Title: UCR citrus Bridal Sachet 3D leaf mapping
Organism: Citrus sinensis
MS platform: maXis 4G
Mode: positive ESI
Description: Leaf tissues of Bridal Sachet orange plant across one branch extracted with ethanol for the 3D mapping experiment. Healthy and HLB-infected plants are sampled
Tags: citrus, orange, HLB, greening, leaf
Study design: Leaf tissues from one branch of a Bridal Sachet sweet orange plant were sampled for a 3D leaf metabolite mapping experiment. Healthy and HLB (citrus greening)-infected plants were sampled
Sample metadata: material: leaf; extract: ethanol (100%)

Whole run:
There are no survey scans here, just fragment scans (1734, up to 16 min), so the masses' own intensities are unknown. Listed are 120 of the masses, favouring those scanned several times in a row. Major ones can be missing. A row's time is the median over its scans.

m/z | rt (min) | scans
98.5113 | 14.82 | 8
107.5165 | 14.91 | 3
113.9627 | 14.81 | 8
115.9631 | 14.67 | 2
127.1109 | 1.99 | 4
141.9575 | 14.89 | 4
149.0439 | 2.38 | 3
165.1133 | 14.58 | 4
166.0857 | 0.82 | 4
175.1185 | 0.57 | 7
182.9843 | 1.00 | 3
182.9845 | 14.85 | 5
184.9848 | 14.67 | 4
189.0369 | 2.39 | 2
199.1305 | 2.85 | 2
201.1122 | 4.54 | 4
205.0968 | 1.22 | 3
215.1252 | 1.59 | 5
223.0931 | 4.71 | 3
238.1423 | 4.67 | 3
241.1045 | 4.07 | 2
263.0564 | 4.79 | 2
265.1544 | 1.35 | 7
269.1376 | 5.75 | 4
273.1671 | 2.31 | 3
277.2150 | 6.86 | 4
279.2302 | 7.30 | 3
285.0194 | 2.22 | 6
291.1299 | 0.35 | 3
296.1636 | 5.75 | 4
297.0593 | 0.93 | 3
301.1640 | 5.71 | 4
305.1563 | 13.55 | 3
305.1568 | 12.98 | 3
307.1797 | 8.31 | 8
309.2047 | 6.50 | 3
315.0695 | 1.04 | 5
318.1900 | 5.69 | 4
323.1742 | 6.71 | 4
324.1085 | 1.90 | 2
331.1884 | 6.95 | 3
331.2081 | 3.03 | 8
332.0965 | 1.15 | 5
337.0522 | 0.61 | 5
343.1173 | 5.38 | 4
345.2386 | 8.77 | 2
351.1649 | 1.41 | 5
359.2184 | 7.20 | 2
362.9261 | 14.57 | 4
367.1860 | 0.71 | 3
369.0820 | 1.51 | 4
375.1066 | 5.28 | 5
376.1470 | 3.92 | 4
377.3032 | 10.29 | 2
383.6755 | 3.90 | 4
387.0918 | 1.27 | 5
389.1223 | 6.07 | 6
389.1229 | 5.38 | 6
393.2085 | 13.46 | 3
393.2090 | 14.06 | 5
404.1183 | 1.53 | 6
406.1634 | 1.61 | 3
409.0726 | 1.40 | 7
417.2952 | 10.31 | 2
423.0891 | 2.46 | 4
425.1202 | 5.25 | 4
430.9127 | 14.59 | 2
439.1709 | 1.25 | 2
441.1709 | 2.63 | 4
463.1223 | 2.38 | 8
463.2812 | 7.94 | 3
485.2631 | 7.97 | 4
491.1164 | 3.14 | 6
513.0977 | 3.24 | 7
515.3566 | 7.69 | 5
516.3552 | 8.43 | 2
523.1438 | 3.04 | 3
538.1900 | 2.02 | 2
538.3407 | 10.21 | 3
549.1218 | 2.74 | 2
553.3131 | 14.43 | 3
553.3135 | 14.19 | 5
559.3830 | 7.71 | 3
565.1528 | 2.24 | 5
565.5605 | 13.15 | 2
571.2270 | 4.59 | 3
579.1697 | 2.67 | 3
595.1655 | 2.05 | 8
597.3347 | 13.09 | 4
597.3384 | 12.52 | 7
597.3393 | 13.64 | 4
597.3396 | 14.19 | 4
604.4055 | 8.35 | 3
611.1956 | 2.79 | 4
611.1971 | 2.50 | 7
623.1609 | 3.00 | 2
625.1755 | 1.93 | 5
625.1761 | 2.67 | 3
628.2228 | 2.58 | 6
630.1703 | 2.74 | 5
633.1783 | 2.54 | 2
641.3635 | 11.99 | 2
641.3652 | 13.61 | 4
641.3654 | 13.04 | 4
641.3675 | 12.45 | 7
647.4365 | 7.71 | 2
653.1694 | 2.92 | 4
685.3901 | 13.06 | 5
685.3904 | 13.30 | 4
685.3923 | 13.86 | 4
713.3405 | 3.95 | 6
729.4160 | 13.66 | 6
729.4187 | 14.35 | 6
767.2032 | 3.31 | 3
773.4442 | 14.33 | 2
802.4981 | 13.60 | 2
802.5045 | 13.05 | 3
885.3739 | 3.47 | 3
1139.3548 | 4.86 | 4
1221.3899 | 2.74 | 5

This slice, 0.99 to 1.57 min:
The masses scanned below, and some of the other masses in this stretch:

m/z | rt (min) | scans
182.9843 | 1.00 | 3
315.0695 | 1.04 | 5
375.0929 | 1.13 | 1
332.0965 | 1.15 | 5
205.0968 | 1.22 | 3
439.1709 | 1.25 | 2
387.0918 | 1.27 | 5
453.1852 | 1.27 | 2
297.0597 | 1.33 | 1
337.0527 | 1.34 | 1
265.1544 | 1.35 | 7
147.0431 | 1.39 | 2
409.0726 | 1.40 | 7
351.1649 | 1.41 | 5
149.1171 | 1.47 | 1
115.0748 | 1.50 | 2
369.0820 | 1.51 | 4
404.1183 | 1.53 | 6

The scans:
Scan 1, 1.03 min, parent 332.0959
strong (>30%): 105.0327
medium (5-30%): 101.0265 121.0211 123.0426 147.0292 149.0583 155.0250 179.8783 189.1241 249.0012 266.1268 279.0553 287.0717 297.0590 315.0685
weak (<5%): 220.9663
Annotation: Ion C13H18NO9+, likely [M+NH4]+ of C13H14O9; structure open. Estimated probability 0.94.
Peak assignments:
  105.0327: C7H5O+
  123.0426: C7H7O2+
  147.0292: C5H7O5+ loss of C8H11NO4
  149.0583: C9H9O2+ loss of C4H9NO7
  297.0590: C13H13O8+ loss of H2O + NH3
  315.0685: C13H15O9+ loss of NH3
Candidates for C13H14O9 [M+NH4]+, with the chance of each:
  2-benzoyloxy-3,4,5-trihydroxyhexanedioic acid, O=C(OC(C(=O)O)C(O)C(O)C(O)C(=O)O)c1ccccc1 50%
  O=C(OC(C(O)C(=O)O)C(O)C(O)C(=O)O)c1ccccc1 (in silico) 4%
  other 46%

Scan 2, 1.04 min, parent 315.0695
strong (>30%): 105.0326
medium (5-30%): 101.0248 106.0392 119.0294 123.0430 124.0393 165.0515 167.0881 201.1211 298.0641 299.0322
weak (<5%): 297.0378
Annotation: Composition C13H15O9+; not identified further. This ion alone may not settle the call. Estimated probability 0.92.
Peak assignments:
  105.0326: C7H5O+
  123.0430: C7H7O2+ loss of C6H8O7

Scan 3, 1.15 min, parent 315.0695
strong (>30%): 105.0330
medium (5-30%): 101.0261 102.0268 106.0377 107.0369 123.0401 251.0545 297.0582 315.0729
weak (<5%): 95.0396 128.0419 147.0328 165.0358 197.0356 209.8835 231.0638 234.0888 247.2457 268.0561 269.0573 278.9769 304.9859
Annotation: Composition C13H15O9+; not identified further. This ion alone may not settle the call. Estimated probability 0.91.
Peak assignments:
  105.0330: C7H5O+
  251.0545: C12H11O6+ loss of CH2O2 + H2O
  297.0582: C13H13O8+ loss of H2O
  315.0729: precursor

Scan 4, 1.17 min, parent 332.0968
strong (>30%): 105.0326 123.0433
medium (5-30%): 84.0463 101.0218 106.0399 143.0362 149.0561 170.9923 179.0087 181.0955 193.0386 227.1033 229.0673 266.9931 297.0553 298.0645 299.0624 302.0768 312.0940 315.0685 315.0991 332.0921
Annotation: Ion C13H18NO9+, likely [M+NH4]+ of C13H14O9; structure open. Estimated probability 0.94.
Peak assignments:
  101.0218: C4H5O3+
  105.0326: C7H5O+
  123.0433: C7H7O2+
  315.0685: C13H15O9+ loss of NH3
Candidates for C13H14O9 [M+NH4]+, with the chance of each:
  2-benzoyloxy-3,4,5-trihydroxyhexanedioic acid, O=C(OC(C(=O)O)C(O)C(O)C(O)C(=O)O)c1ccccc1 50%
  O=C(OC(C(O)C(=O)O)C(O)C(O)C(=O)O)c1ccccc1 (in silico) 4%
  other 46%

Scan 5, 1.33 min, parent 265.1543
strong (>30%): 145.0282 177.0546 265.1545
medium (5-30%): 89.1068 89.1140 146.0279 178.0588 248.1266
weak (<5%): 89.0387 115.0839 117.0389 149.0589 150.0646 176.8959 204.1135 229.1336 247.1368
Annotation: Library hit: Feruloylputrescine; C14H20N2O3; [M+H]+; C(=CC(=O)NCCCCN)c1ccc(O)c(OC)c1.
Peak assignments:
  89.0387: C7H5+ loss of C7H16N2O3
  89.1068: C4H13N2+ (piece *NCCCCN)
  145.0282: C9H5O2+
  149.0589: C9H9O2+ (piece *C=Cc1ccc(O)c(OC)c1)
  177.0546: C10H9O3+ feruloyl acylium
  248.1266: C14H18NO3+ loss of NH3
  265.1545: precursor

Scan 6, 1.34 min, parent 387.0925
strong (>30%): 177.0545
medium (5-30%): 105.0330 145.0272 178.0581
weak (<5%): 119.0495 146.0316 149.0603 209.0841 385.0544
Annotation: Ion C16H19O11+, likely [M+H]+ of C16H18O11; structure open. Estimated probability 0.97.
Peak assignments:
  105.0330: C7H5O+
  145.0272: C9H5O2+
  177.0545: C10H9O3+

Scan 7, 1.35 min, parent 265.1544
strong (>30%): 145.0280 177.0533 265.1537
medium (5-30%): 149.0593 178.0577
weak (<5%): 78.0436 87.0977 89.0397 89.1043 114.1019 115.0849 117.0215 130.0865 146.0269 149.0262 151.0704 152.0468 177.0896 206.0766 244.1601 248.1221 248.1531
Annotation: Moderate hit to Feruloylputrescine, COc1cc(C=CC(=O)NCCCCN)ccc1O; C14H20N2O3 as [M+H]+. The formula is firmer than the structure. Class: Cinnamic acids and derivatives.
Peak assignments:
  89.0397: C7H5+ loss of C7H16N2O3
  115.0849: C5H11N2O+ loss of C9H10O2
  145.0280: C9H5O2+
  149.0593: C9H9O2+ loss of C5H12N2O
  177.0533: C10H9O3+ loss of C4H12N2
  265.1537: precursor

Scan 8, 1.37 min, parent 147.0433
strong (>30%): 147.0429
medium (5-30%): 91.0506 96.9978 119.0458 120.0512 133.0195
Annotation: Composition C9H7O2+; not identified further. This scan alone may not settle the call.

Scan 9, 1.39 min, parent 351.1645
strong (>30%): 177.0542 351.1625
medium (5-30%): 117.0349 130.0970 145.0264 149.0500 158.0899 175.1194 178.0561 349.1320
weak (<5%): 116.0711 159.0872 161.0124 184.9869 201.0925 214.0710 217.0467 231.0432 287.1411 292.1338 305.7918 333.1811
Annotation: Ion C16H23N4O5+, likely [M+H]+ of C16H22N4O5; structure open. Estimated probability 0.90.
Peak assignments:
  116.0711: C5H10NO2+
  130.0970: C5H12N3O+
  159.0872: C5H11N4O2+ loss of C11H12O3
  177.0542: C10H9O3+ loss of C6H14N4O2
  214.0710: C9H12NO5+ loss of C7H11N3
  351.1625: precursor
Candidates for C16H22N4O5 [M+H]+, with the chance of each:
  COc1cc(C=CC(=O)NC(CCCNC(=N)N)C(=O)O)ccc1O (in silico) 13%
  other 87%

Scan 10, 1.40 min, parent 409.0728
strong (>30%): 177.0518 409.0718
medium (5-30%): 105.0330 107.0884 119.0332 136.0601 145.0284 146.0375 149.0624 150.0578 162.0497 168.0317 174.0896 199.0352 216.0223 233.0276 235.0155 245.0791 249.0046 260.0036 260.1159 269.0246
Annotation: [M+Na]+ of C16H18O11, probably O-Feruloylgalactaric acid, COc1cc(C=CC(=O)OC(C(=O)O)C(O)C(O)C(O)C(=O)O)ccc1O. Estimated probability 0.80. Likely class: Organooxygen compounds. This scan alone may not settle the call.
Peak assignments:
  105.0330: C7H5O+
  119.0332: C4H7O4+
  145.0284: C9H5O2+
  177.0518: C8H10NaO3+
  199.0352: C10H8NaO3+
  269.0246: C9H10NaO8+ loss of C7H8O3
  409.0718: precursor
Candidates for C16H18O11 [M+Na]+, with the chance of each:
  O-Feruloylgalactaric acid, COc1cc(C=CC(=O)OC(C(=O)O)C(O)C(O)C(O)C(=O)O)ccc1O 80%
  other 20%

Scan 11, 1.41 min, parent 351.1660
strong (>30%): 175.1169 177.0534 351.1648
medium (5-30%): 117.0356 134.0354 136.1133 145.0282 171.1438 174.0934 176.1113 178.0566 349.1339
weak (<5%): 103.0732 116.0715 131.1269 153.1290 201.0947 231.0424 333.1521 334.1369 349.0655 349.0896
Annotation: Ion C16H23N4O5+, likely [M+H]+ of C16H22N4O5; structure open. Estimated probability 0.95.
Peak assignments:
  134.0354: C6H4N3O+
  145.0282: C9H5O2+
  175.1169: C6H15N4O2+ loss of C10H8O3
  177.0534: C10H9O3+ loss of C6H14N4O2
  333.1521: C16H21N4O4+ loss of H2O
  334.1369: C16H20N3O5+ loss of NH3
  351.1648: precursor
Candidates for C16H22N4O5 [M+H]+, with the chance of each:
  COc1cc(C=CC(=O)NC(CCCNC(=N)N)C(=O)O)ccc1O (in silico) 20%
  COc1ccc(C=CC(=O)NC(CCCN=C(N)N)C(=O)O)cc1O 6%
  other 74%

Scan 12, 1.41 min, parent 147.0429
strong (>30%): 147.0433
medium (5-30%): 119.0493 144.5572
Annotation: Tentative composition C9H7O2+. This scan alone may not settle the call. Estimated probability 0.89.
Peak assignments:
  119.0493: C8H7O+ loss of CO
  147.0433: precursor

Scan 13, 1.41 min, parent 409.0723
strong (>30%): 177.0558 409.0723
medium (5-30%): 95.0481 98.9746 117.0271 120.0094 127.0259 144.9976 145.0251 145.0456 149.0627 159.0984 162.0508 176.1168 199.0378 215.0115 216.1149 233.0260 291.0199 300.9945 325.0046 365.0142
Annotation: Composition C16H18NaO11+; not identified further. This scan alone may not settle the call.

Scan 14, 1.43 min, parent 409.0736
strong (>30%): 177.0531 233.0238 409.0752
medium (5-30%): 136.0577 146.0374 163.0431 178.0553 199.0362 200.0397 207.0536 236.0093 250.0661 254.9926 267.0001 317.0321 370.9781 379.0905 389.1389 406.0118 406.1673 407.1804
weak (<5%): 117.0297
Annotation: [M+Na]+ of C16H18O11, probably O-Feruloylgalactaric acid, COc1cc(C=CC(=O)OC(C(=O)O)C(O)C(O)C(O)C(=O)O)ccc1O. Estimated probability 0.80. Likely class: Organooxygen compounds. This scan alone may not settle the call.
Peak assignments:
  117.0297: C6H6NaO+
  199.0362: C10H8NaO3+
  409.0752: precursor
Candidates for C16H18O11 [M+Na]+, with the chance of each:
  O-Feruloylgalactaric acid, COc1cc(C=CC(=O)OC(C(=O)O)C(O)C(O)C(O)C(=O)O)ccc1O 80%
  other 20%

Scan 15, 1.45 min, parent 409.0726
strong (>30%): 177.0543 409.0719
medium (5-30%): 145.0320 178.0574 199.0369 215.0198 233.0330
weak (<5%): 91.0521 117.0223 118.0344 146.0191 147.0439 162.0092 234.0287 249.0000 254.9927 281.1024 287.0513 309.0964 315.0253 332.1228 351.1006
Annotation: Tentative composition C16H18NaO11+. This scan alone may not settle the call. Estimated probability 0.81.
Peak assignments:
  147.0439: C9H7O2+
  177.0543: C10H9O3+
  215.0198: C8H7O7+ loss of C8H11NaO4
  281.1024: C14H17O6+ loss of C2HNaO5
  409.0719: precursor
Candidates for C16H18O11 [M+Na]+, with the chance of each:
  O-Feruloylgalactaric acid, COc1cc(C=CC(=O)OC(C(=O)O)C(O)C(O)C(O)C(=O)O)ccc1O 15%
  other 85%

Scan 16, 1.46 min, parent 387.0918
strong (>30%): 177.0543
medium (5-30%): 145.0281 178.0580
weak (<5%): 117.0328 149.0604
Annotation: [M+H]+ of C16H18O11; best candidate, uncertain: O-Feruloylgalactaric acid, COc1cc(C=CC(=O)OC(C(=O)O)C(O)C(O)C(O)C(=O)O)ccc1O. Estimated probability 0.50.
Peak assignments:
  145.0281: C9H5O2+
  177.0543: C10H9O3+
Candidates for C16H18O11 [M+H]+, with the chance of each:
  O-Feruloylgalactaric acid, COc1cc(C=CC(=O)OC(C(=O)O)C(O)C(O)C(O)C(=O)O)ccc1O 50%
  other 50%

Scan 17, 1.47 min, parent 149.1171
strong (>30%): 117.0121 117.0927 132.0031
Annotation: Tentative composition C7H17O3+. This scan alone may not settle the call.

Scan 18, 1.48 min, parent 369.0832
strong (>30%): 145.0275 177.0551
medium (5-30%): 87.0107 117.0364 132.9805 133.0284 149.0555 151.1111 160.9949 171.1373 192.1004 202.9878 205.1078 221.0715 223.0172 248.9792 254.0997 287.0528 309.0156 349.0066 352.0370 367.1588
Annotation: Ion C16H17O10+, likely [M+H]+ of C16H16O10; structure open. This scan alone may not settle the call. Estimated probability 0.74.
Peak assignments:
  133.0284: C8H5O2+
  145.0275: C9H5O2+
  177.0551: C10H9O3+ loss of C6H8O7
  287.0528: C15H11O6+
Candidates for C16H16O10 [M+H]+, with the chance of each:
  COc1cc(C=CC(=O)OC(=O)CC(O)(CC(=O)O)C(=O)O)ccc1O 10%
  other 90%

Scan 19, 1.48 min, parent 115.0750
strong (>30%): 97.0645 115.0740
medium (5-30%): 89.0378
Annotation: Ion C6H11O2+, likely [M+H]+ of C6H10O2; structure open. This scan alone may not settle the call. Estimated probability 0.80.
Peak assignments:
  97.0645: C6H9O+ loss of H2O
  115.0740: precursor
Candidates for C6H10O2 [M+H]+, with the chance of each:
  Gamma-Caprolactone, CCC1CCC(=O)O1 31%
  other 69%

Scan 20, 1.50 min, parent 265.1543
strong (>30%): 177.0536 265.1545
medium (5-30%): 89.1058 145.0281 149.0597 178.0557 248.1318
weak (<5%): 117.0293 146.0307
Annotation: Putatively Feruloylputrescine (C14H20N2O3, [M+H]+): O(C)c1cc(C=CC(=O)NCCCCN)ccc1O.
Peak assignments:
  89.1058: C4H13N2+ (piece *NCCCCN)
  117.0293: C3H5N2O3+ loss of C11H16
  145.0281: C9H5O2+
  149.0597: C9H9O2+ (piece *C=Cc1ccc(O)c(OC)c1)
  177.0536: C10H9O3+ feruloyl acylium
  265.1545: precursor

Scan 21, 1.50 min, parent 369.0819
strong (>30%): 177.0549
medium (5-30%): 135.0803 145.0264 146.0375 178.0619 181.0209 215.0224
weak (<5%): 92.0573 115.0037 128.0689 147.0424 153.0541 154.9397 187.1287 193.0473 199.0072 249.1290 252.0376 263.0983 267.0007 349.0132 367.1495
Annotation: Ion C16H17O10+, likely [M+H]+ of C16H16O10; structure open. This scan alone may not settle the call. Estimated probability 0.71.
Peak assignments:
  115.0037: C4H3O4+
  135.0803: C9H11O+
  145.0264: C9H5O2+
  177.0549: C10H9O3+ loss of C6H8O7

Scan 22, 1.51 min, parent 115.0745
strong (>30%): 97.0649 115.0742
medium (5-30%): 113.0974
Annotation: Composition C6H11O2+; not identified further. This scan alone may not settle the call. Estimated probability 0.97.
Peak assignments:
  97.0649: C6H9O+ loss of H2O
  115.0742: precursor

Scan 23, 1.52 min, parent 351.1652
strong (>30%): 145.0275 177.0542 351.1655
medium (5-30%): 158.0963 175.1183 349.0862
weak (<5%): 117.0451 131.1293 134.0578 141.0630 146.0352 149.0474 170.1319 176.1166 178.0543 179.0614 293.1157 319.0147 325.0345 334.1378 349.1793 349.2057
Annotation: Ion C16H23N4O5+, likely [M+H]+ of C16H22N4O5; structure open. Estimated probability 0.95. Likely class: Carboxylic acids and derivatives.
Peak assignments:
  145.0275: C9H5O2+
  158.0963: C11H12N+ loss of C5H11N3O5
  175.1183: C6H15N4O2+ loss of C10H8O3
  177.0542: C10H9O3+ loss of C6H14N4O2
  351.1655: precursor
Candidates for C16H22N4O5 [M+H]+, with the chance of each:
  COc1cc(C=CC(=O)NC(CCCNC(=N)N)C(=O)O)ccc1O (in silico) 20%
  COc1ccc(C=CC(=O)NC(CCCN=C(N)N)C(=O)O)cc1O 6%
  other 74%

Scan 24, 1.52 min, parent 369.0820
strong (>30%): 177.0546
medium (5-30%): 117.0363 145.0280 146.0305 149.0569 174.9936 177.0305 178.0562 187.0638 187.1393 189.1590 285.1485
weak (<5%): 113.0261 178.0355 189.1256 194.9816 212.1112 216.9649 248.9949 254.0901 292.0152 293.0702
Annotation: Ion C16H17O10+, likely [M+H]+ of C16H16O10; structure open. This scan alone may not settle the call. Estimated probability 0.71.
Peak assignments:
  145.0280: C9H5O2+
  177.0546: C10H9O3+ loss of C6H8O7

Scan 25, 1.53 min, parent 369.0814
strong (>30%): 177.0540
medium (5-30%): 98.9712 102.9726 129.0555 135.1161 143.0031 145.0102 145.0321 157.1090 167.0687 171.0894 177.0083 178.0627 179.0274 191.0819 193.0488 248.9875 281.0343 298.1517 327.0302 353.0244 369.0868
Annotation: Tentative composition C16H17O10+. Estimated probability 0.53.
Peak assignments:
  129.0555: C6H9O3+
  167.0687: C9H11O3+
  177.0540: C10H9O3+ loss of C6H8O7
  193.0488: C10H9O4+ loss of C6H8O6
  248.9875: C7H5O10+ loss of C9H12

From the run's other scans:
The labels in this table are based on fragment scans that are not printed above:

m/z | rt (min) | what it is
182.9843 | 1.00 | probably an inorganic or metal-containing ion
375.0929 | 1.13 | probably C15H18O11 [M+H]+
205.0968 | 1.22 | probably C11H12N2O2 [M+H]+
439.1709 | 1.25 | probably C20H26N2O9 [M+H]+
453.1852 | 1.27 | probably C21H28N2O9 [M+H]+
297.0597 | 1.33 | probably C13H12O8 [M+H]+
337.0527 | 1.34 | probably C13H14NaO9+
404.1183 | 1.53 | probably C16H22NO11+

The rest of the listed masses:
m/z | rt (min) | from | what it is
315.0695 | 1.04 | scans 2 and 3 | probably C13H15O9+
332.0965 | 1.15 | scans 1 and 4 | probably C13H14O9 [M+NH4]+
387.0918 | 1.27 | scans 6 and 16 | tentatively O-Feruloylgalactaric acid, C16H18O11 [M+H]+
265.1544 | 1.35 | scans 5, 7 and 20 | putatively Feruloylputrescine, C14H20N2O3 [M+H]+
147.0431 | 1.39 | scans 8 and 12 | probably C9H7O2+
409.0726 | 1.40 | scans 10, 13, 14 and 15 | likely O-Feruloylgalactaric acid, C16H18O11 [M+Na]+
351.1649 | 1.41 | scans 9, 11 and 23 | probably C16H22N4O5 [M+H]+
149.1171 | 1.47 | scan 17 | tentatively C7H17O3+
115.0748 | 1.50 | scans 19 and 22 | probably C6H10O2 [M+H]+
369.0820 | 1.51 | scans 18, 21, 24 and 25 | probably C16H16O10 [M+H]+